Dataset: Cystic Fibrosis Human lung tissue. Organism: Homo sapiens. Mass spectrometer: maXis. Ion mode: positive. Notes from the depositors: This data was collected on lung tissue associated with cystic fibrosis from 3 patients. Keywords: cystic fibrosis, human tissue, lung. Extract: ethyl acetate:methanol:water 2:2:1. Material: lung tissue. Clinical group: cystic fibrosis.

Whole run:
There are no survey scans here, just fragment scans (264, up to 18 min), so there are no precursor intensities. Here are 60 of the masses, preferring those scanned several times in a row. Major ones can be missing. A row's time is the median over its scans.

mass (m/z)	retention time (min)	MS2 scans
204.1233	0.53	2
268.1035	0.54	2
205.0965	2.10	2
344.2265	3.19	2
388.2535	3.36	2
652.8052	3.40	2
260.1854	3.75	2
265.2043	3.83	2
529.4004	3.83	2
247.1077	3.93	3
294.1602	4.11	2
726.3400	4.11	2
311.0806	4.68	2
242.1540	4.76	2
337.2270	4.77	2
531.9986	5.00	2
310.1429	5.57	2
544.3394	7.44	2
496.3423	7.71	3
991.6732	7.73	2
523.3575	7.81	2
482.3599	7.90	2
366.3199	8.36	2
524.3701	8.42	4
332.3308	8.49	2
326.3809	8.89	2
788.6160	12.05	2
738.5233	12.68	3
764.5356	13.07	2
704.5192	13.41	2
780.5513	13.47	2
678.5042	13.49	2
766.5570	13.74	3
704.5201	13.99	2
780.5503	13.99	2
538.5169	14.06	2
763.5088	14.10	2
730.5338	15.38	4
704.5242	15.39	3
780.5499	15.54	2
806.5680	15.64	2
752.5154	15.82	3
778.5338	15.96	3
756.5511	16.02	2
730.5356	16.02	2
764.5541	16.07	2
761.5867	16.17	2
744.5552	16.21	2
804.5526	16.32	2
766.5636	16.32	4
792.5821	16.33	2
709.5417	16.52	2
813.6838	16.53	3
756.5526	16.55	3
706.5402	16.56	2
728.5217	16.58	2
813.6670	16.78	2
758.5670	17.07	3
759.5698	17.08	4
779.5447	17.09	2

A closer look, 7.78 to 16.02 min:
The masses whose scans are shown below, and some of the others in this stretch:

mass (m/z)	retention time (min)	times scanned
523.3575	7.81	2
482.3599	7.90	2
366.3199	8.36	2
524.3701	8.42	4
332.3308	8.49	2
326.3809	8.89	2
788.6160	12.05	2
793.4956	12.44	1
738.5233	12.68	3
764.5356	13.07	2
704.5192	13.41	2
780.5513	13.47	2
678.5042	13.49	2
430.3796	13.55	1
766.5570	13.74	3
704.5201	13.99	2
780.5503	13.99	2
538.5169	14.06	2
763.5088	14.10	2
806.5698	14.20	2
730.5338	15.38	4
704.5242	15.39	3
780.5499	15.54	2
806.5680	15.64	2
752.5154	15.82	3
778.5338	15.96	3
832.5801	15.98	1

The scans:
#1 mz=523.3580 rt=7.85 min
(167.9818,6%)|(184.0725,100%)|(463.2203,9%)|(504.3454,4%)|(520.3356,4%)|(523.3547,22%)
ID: The ion is C26H53NO7P+. The selected precursor is its M+1 isotope peak.

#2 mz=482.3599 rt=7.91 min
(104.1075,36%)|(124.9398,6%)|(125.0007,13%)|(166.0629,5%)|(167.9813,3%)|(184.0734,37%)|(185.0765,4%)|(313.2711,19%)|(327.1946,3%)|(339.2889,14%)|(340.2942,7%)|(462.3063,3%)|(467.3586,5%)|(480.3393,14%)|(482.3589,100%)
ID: Probably LPC O-16:0, C24H52NO6P, as [M+H]+.

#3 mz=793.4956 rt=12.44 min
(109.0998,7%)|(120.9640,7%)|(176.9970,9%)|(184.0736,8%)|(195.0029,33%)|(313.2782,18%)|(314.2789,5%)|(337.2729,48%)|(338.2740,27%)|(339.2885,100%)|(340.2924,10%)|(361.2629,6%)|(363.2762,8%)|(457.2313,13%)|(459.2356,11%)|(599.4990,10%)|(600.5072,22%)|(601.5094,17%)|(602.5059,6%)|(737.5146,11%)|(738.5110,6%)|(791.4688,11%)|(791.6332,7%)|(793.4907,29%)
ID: Ion formula probably C42H75NaO10P+.

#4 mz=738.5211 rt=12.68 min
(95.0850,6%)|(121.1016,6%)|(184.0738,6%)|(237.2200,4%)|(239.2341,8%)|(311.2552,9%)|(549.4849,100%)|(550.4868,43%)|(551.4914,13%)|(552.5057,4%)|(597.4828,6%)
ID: Low-mass fragments fit 121.1016 C9H13+, 95.0850 C7H11+.

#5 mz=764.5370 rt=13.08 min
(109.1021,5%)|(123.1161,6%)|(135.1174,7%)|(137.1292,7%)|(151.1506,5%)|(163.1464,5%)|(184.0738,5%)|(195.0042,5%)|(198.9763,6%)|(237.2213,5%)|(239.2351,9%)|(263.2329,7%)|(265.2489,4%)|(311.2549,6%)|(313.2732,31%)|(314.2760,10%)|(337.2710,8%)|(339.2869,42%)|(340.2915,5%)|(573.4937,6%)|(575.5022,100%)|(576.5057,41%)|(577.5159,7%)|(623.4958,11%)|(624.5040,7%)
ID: Low-mass fragments fit 135.1174 C10H15+, 123.1161 C9H15+, 109.1021 C8H13+.

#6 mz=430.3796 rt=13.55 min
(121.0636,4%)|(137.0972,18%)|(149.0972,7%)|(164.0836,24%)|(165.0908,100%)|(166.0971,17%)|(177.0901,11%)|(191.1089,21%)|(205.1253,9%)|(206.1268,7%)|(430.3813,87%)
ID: Low-mass fragments fit 149.0972 C10H13O+. Ranked ion formulas (unconfirmed): C27H48N3O+, score 0.17.

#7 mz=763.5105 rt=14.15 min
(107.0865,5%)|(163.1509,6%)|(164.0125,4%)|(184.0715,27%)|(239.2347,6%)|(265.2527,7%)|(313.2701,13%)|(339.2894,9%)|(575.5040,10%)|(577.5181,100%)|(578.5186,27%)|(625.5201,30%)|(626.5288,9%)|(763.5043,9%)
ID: Ion formula probably C43H73NO8P+. The selected precursor is its M+1 isotope peak.

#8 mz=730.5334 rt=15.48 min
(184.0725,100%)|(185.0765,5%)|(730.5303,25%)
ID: Probably PC 32:2, C40H76NO8P, as [M+H]+.

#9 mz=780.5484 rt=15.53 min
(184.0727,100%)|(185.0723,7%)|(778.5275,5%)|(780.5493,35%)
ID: Ion C44H79NO8P+, likely [M+H]+ of C44H78NO8P; structure open. This scan alone may not settle the call.

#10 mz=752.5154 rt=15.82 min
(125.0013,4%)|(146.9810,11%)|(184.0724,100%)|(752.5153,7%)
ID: Ion formula probably C40H76NNaO8P+. Another ion of the same compound would help confirm this.

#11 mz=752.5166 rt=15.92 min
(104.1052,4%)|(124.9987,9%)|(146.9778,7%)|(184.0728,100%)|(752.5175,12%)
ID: Ion formula probably C40H76NNaO8P+. Another ion of the same compound would help confirm this.

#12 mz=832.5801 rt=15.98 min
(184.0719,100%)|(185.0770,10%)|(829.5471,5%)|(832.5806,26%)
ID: Ion formula probably C48H83NO8P+. This scan alone may not settle the call.

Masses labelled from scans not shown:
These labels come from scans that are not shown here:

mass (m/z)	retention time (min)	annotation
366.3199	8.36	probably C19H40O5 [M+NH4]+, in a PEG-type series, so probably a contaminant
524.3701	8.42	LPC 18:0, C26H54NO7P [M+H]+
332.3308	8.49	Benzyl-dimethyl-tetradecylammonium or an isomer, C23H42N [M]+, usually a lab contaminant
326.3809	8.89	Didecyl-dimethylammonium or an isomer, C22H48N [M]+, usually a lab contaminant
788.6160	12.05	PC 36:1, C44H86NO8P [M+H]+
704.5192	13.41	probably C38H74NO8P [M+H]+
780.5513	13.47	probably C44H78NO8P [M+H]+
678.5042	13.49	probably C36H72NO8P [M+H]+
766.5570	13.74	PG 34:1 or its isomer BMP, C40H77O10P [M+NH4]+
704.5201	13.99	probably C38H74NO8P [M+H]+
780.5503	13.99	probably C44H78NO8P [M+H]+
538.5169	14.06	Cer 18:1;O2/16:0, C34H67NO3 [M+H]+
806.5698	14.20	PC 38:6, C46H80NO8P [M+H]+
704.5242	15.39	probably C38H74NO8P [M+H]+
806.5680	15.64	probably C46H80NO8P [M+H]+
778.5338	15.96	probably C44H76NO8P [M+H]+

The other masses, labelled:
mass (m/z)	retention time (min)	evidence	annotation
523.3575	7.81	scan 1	perhaps an isotope peak of C26H53NO7P+
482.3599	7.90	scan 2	likely LPC O-16:0, C24H52NO6P [M+H]+
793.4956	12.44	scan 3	tentatively C42H75NaO10P+
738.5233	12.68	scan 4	unknown
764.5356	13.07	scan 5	unknown
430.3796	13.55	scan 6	unknown
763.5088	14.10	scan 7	perhaps an isotope peak of C43H73NO8P+
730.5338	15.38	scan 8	likely PC 32:2, C40H76NO8P [M+H]+
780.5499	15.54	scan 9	probably C44H78NO8P [M+H]+
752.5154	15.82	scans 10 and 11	tentatively C40H76NNaO8P+
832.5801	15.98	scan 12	tentatively C48H83NO8P+